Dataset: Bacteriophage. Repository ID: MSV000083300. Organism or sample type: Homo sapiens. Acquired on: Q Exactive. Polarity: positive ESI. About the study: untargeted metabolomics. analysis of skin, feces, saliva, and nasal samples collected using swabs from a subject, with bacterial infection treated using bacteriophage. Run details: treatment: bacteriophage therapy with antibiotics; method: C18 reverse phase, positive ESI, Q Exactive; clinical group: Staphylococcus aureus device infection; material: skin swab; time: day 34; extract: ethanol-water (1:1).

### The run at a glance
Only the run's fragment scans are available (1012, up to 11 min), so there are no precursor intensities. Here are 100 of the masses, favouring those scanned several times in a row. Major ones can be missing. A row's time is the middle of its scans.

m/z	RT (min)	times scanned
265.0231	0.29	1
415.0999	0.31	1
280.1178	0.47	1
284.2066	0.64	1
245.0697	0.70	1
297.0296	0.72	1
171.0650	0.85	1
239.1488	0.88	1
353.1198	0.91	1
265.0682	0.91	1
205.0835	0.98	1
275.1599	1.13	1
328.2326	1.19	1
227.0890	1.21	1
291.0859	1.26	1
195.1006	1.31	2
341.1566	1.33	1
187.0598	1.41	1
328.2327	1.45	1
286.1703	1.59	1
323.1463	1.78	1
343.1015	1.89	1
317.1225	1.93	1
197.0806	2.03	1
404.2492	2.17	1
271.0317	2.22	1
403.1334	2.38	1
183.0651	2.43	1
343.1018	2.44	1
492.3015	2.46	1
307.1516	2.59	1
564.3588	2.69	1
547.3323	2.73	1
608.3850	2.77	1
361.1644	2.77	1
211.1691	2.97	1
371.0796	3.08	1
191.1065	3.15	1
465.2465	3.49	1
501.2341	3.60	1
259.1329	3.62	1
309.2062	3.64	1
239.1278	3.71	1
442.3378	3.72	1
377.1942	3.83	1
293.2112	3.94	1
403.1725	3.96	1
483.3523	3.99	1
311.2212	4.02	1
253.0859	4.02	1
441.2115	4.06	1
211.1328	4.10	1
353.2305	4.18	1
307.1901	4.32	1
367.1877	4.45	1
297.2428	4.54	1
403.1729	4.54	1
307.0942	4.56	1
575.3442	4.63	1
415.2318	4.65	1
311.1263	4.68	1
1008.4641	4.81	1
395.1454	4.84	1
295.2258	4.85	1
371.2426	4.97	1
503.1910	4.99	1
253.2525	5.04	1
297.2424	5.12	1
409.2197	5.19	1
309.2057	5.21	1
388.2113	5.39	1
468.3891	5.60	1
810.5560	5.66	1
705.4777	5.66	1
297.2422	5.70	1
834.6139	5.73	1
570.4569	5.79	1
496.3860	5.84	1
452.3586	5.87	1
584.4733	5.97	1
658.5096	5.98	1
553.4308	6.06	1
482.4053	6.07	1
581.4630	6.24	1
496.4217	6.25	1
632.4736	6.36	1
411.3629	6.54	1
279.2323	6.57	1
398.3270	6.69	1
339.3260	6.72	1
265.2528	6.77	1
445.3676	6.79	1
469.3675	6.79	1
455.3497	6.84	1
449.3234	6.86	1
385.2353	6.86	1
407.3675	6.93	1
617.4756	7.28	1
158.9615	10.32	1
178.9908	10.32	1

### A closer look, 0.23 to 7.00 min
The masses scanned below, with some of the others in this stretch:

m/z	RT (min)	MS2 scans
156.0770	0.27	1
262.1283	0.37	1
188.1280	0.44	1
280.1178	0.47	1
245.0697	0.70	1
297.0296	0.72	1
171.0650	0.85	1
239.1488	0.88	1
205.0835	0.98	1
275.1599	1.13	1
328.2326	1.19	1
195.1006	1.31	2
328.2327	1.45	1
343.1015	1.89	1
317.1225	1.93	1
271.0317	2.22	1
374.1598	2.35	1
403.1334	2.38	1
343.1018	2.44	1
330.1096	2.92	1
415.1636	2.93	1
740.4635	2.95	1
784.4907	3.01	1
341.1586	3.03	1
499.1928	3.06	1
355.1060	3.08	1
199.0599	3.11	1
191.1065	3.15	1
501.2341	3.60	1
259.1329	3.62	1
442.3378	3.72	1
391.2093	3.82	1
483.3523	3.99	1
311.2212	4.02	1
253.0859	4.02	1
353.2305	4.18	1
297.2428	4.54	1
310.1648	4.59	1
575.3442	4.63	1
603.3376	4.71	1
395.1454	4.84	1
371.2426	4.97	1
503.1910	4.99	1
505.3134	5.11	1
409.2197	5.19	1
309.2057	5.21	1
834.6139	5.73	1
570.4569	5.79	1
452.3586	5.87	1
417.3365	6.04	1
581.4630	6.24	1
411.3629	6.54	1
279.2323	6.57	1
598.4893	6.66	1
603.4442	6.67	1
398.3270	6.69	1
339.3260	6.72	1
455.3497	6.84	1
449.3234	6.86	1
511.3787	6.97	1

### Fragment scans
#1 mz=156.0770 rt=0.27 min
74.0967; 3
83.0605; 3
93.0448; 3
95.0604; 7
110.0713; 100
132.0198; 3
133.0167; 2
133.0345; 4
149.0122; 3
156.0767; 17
The ion is C6H10N3O2+. May be an in-source fragment. (p = 0.97).
Assigned peaks: 95.0604 C5H7N2+ (CH3NO2 lost); 110.0713 C5H8N3+ (CH2O2 lost); 156.0767 precursor

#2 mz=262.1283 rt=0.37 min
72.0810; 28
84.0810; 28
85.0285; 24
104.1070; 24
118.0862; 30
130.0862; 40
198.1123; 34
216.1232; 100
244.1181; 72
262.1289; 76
The ion is C11H20NO6+. (p = 0.99). Likely class: Carboxylic acids and derivatives.
Assigned peaks: 72.0810 C4H10N+; 84.0810 C5H10N+; 85.0285 C4H5O2+; 104.1070 C5H14NO+; 118.0862 C5H12NO2+; 130.0862 C6H12NO2+; 198.1123 C10H16NO3+ (CH2O2 + H2O lost); 216.1232 C10H18NO4+ (CH2O2 lost); 244.1181 C11H18NO5+ (H2O lost); 262.1289 precursor
Candidates for C11H21NO7 [M+H-H2O]+, with the chance of each: N-(1-Deoxy-1-fructosyl)valine, CC(C)C(NCC1(O)OC(CO)C(O)C1O)C(=O)O: 0.07; CC(C)C(NCC(=O)C(O)C(O)C(O)CO)C(=O)O: 0.04; other: 0.89

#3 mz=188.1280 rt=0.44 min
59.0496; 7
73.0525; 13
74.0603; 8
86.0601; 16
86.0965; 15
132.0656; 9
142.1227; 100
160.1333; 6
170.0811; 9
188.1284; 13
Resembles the [M+H]+ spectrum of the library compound (CCC(=O)NC(C(=O)O)C(C)C, m/z 174.1125); the precursor differs by +CH2. (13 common, 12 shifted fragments) Ion C9H18NO3+, neutral C9H17NO3. The link is tentative.
Assigned peaks: 74.0603 C3H8NO+; 86.0601 C4H8NO+; 86.0965 C5H12N+; 132.0656 C5H10NO3+ (C4H8 lost); 142.1227 C8H16NO+ (CH2O2 lost); 160.1333 C8H18NO2+ (CO lost); 188.1284 precursor

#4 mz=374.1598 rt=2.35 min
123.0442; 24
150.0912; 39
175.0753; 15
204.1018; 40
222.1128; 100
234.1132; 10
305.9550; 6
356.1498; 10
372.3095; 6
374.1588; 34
Likely formula C20H23NO6 ([M+H]+, ion C20H24NO6+). (p = 0.97). Likely class: Flavonoids.
Assigned peaks: 123.0442 C7H7O2+; 150.0912 C9H12NO+; 175.0753 C11H11O2+; 204.1018 C12H14NO2+; 222.1128 C12H16NO3+; 234.1132 C13H16NO3+; 356.1498 C20H22NO5+ (H2O lost); 374.1588 precursor
Candidates for C20H23NO6 [M+H]+, with the chance of each: Oc1ccc(C2Oc3cc(O)c(C4CCCCN4)c(O)c3CC2O)cc1O (in silico): 0.08; Oc1ccc(C2Oc3c(c(O)cc(O)c3C3CCCCN3)CC2O)cc1O (in silico): 0.04; other: 0.88

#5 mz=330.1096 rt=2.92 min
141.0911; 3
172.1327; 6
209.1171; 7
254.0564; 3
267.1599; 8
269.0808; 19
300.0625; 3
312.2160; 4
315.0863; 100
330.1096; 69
Likely metal adduct ion. (p = 0.59)

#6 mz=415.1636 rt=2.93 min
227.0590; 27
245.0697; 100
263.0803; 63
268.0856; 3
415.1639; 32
Unknown.

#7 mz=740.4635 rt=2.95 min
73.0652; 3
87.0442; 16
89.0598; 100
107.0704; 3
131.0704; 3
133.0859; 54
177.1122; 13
Likely HO-PEG16-OH, OCCOCCOCCOCCOCCOCCOCCOCCOCCOCCOCCOCCOCCOCCOCCOCCO (C32H66O17, [M+NH4]+). (p = 0.84). Likely class: Organooxygen compounds.
Assigned peaks: 87.0442 C4H7O2+; 89.0598 C4H9O2+ (piece *CCOCCO); 133.0859 C6H13O3+ (piece *CCOCCOCCO); 177.1122 C8H17O4+ (piece *CCOCCOCCOCCO)
Candidates for C32H66O17 [M+NH4]+, with the chance of each: HO-PEG16-OH, OCCOCCOCCOCCOCCOCCOCCOCCOCCOCCOCCOCCOCCOCCOCCOCCO: 0.84; other: 0.16

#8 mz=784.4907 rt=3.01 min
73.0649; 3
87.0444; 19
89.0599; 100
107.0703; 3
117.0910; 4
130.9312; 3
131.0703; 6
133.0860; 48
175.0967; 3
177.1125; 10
Likely HO-PEG17-OH, OCCOCCOCCOCCOCCOCCOCCOCCOCCOCCOCCOCCOCCOCCOCCOCCOCCO (C34H70O18, [M+NH4]+). (p = 0.87). Likely class: Organooxygen compounds.
Assigned peaks: 87.0444 C4H7O2+; 89.0599 C4H9O2+ (piece *CCOCCO); 131.0703 C6H11O3+; 133.0860 C6H13O3+ (piece *CCOCCOCCO); 177.1125 C8H17O4+ (piece *CCOCCOCCOCCO)
Candidates for C34H70O18 [M+NH4]+, with the chance of each: HO-PEG17-OH, OCCOCCOCCOCCOCCOCCOCCOCCOCCOCCOCCOCCOCCOCCOCCOCCOCCO: 0.87; other: 0.13

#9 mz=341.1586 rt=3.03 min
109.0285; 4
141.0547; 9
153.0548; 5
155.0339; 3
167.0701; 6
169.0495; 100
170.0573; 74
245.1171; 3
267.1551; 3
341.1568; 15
Ion formula probably C17H25O7+. Another ion of the same compound would help confirm this. (p = 0.61).
Assigned peaks: 109.0285 C6H5O2+; 141.0547 C7H9O3+; 153.0548 C8H9O3+; 167.0701 C9H11O3+; 169.0495 C8H9O4+; 170.0573 C8H10O4+•; 341.1568 precursor

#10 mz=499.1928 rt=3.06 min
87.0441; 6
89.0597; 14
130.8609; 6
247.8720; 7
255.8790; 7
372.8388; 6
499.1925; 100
Ion formula probably C25H32NaO9+. This scan alone may not settle the call.

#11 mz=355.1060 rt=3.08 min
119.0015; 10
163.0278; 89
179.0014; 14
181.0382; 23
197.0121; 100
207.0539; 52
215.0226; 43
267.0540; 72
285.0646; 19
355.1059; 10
Likely metal adduct ion. (p = 0.88)

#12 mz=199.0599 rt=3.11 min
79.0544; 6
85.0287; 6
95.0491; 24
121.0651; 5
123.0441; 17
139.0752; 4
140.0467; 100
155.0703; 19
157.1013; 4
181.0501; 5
Likely Syringic acid, COc1cc(C(=O)O)cc(OC)c1O (C9H10O5, [M+H]+). (p = 0.79). Likely class: Benzene and substituted derivatives.
Assigned peaks: 79.0544 C6H7+; 85.0287 C4H5O2+; 95.0491 C6H7O+; 121.0651 C8H9O+ (CH2O4 lost); 123.0441 C7H7O2+ (C2H4O3 lost); 140.0467 C7H8O3+•; 155.0703 C8H11O3+ (CO2 lost); 181.0501 C9H9O4+ (H2O lost)
Candidates for C9H10O5 [M+H]+, with the chance of each: Syringic acid, COc1cc(C(=O)O)cc(OC)c1O: 0.79; other: 0.21

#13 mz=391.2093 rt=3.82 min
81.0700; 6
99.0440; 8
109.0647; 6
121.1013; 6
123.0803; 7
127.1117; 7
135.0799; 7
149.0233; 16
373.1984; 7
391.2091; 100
Likely formula C20H32O6 ([M+Na]+, ion C20H32NaO6+). (p = 0.95).
Assigned peaks: 81.0700 C6H9+; 99.0440 C5H7O2+; 109.0647 C7H9O+; 121.1013 C9H13+; 123.0803 C8H11O+; 127.1117 C8H15O+; 135.0799 C9H11O+; 149.0233 C8H5O3+; 373.1984 C20H30NaO5+ (H2O lost); 391.2091 precursor
Candidates for C20H32O6 [M+Na]+, with the chance of each: C=CC1(C)CCC2C(C)(CCC3C2(C)C(=O)C(O)(O)C(O)(O)C3(C)C)O1: 0.06; Desacetylcolforsin, C=CC1(C)CC(=O)C2(O)C(C)(O1)C(O)C(O)C1C(C)(C)CCC(O)C12C: 0.05; other: 0.89

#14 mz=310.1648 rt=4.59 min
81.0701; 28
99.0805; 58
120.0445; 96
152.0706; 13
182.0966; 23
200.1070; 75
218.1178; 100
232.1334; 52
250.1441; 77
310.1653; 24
The ion is C16H24NO5+. (p = 1.00). Likely class: Benzene and substituted derivatives.
Assigned peaks: 81.0701 C6H9+; 99.0805 C6H11O+; 120.0445 C7H6NO+; 152.0706 C8H10NO2+; 182.0966 C13H12N+; 200.1070 C13H14NO+; 218.1178 C13H16NO2+ (C3H8O3 lost); 232.1334 C14H18NO2+ (C2H6O3 lost); 250.1441 C14H20NO3+ (C2H4O2 lost); 310.1653 precursor

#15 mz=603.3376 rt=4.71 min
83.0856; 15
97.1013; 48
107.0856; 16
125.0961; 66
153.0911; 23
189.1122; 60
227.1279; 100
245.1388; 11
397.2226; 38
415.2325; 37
The ion is C30H51O12+. (p = 0.97).
Assigned peaks: 83.0856 C6H11+; 97.1013 C7H13+; 107.0856 C8H11+; 125.0961 C8H13O+; 153.0911 C9H13O2+; 189.1122 C9H17O4+; 227.1279 C12H19O4+; 245.1388 C12H21O5+; 397.2226 C21H33O7+; 415.2325 C21H35O8+

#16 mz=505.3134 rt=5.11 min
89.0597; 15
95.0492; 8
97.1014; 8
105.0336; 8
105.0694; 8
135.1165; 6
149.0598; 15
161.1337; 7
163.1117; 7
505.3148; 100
The ion is C27H46NaO7+. Another ion of the same compound would help confirm this. (p = 0.96).
Assigned peaks: 95.0492 C6H7O+; 97.1014 C7H13+; 105.0336 C7H5O+; 105.0694 C8H9+; 135.1165 C10H15+; 149.0598 C9H9O2+; 163.1117 C11H15O+; 505.3148 precursor

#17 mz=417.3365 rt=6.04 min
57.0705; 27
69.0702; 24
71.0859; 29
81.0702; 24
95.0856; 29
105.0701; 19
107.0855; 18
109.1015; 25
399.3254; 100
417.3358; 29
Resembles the [M+H-H2O]+ spectrum of cholestan-6-oxo-3,5-diol (LMST01010126) (CC(C)CCCC(C)C1CCC2C3CC(=O)C4(O)CC(O)CCC4(C)C3CCC12C, m/z 401.3414); the precursor differs by +O. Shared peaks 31, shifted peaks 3. Ion formula C27H45O3+. The scaffold is a hypothesis.
Assigned peaks: 57.0705 C4H9+; 69.0702 C5H9+; 71.0859 C5H11+; 81.0702 C6H9+; 95.0856 C7H11+; 105.0701 C8H9+; 107.0855 C8H11+; 109.1015 C8H13+; 399.3254 C27H43O2+ (H2O lost); 417.3358 precursor

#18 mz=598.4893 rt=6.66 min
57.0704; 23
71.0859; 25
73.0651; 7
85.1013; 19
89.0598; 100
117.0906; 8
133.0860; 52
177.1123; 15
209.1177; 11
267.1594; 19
Tentatively CCCCCCCCCCCCCCCOCCOCCOCCOCCOCCOCCOCCOCCO or a related isomer (C31H64O9, [M+NH4]+). (p = 0.63). Likely class: Organooxygen compounds.
Assigned peaks: 57.0704 C4H9+; 71.0859 C5H11+; 73.0651 C4H9O+; 85.1013 C6H13+; 117.0906 C6H13O2+; 209.1177 C12H17O3+; 267.1594 C15H23O4+

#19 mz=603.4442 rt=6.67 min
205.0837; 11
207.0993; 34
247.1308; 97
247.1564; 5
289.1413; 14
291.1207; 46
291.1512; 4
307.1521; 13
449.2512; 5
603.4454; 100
Comes out with scan 18, and together they fit one molecule, C31H64O9, as [M+NH4]+ there and [M+Na]+ here. The ion is then C31H64NaO9+.

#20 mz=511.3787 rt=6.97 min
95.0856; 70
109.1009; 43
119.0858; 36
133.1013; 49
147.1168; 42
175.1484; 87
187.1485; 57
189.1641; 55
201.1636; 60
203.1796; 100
The ion is C33H51O4+. (p = 1.00). Likely class: Prenol lipids.
Assigned peaks: 95.0856 C7H11+; 109.1009 C8H13+; 119.0858 C9H11+; 133.1013 C10H13+; 147.1168 C11H15+; 175.1484 C13H19+; 187.1485 C14H19+; 189.1641 C14H21+; 201.1636 C15H21+; 203.1796 C15H23+

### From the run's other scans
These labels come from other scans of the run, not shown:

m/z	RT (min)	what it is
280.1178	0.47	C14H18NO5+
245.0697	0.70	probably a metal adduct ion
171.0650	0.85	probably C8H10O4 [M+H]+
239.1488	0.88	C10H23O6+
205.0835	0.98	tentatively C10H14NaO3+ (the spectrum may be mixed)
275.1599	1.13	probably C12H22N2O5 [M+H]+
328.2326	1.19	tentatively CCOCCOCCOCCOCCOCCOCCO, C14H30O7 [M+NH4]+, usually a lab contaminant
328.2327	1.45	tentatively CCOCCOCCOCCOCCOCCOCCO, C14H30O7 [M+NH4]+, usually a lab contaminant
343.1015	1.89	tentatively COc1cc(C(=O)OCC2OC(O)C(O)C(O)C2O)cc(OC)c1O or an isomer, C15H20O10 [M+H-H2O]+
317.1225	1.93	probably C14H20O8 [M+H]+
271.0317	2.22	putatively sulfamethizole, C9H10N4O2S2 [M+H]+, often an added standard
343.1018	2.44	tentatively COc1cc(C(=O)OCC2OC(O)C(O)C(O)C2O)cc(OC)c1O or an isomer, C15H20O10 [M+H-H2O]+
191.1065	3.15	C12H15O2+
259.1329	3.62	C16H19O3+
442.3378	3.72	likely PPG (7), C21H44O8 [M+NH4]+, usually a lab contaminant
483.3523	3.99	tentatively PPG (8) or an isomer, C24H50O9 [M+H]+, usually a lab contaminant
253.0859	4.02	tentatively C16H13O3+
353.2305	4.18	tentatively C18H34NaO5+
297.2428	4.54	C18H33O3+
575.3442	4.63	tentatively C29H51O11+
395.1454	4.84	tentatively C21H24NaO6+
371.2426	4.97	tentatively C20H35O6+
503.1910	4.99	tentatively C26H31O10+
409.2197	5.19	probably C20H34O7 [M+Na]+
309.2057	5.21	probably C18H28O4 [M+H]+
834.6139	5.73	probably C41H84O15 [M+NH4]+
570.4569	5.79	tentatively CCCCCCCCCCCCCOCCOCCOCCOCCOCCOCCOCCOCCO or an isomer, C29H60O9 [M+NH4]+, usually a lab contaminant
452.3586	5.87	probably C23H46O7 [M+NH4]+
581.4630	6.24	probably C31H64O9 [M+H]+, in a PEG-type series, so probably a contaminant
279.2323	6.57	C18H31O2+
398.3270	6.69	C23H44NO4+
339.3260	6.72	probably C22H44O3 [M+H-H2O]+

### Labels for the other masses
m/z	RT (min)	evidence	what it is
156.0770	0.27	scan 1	probably C6H10N3O2+
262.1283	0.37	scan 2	C11H20NO6+
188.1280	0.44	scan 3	probably C9H17NO3 [M+H]+
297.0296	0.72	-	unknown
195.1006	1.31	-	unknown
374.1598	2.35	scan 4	probably C20H23NO6 [M+H]+
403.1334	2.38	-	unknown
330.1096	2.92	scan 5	probably a metal adduct ion
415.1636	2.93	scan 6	unknown
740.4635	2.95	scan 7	likely HO-PEG16-OH, C32H66O17 [M+NH4]+, usually a lab contaminant
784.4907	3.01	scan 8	likely HO-PEG17-OH, C34H70O18 [M+NH4]+, usually a lab contaminant
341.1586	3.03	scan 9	tentatively C17H25O7+
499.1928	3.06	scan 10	tentatively C25H32NaO9+
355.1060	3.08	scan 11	probably a metal adduct ion
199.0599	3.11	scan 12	likely Syringic acid, C9H10O5 [M+H]+
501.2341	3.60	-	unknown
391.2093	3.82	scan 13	probably C20H32O6 [M+Na]+
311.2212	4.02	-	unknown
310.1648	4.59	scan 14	C16H24NO5+
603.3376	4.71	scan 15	C30H51O12+
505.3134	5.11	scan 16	probably C27H46NaO7+
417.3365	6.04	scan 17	C27H45O3+
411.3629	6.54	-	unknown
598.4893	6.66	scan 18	tentatively CCCCCCCCCCCCCCCOCCOCCOCCOCCOCCOCCOCCOCCO or an isomer, C31H64O9 [M+NH4]+, usually a lab contaminant
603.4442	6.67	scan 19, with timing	probably [M+Na]+ of the molecule that gives 598.4893 (tentatively CCCCCCCCCCCCCCCOCCOCCOCCOCCOCCOCCOCCOCCO or an isomer), usually a lab contaminant
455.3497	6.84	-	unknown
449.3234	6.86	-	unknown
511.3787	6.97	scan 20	C33H51O4+

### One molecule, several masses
- At 6.66 min, 2 masses probably come from one molecule, tentatively CCCCCCCCCCCCCCCOCCOCCOCCOCCOCCOCCOCCOCCO or an isomer (C31H64O9), usually a lab contaminant: 598.4893 [M+NH4]+ and 603.4442 [M+Na]+.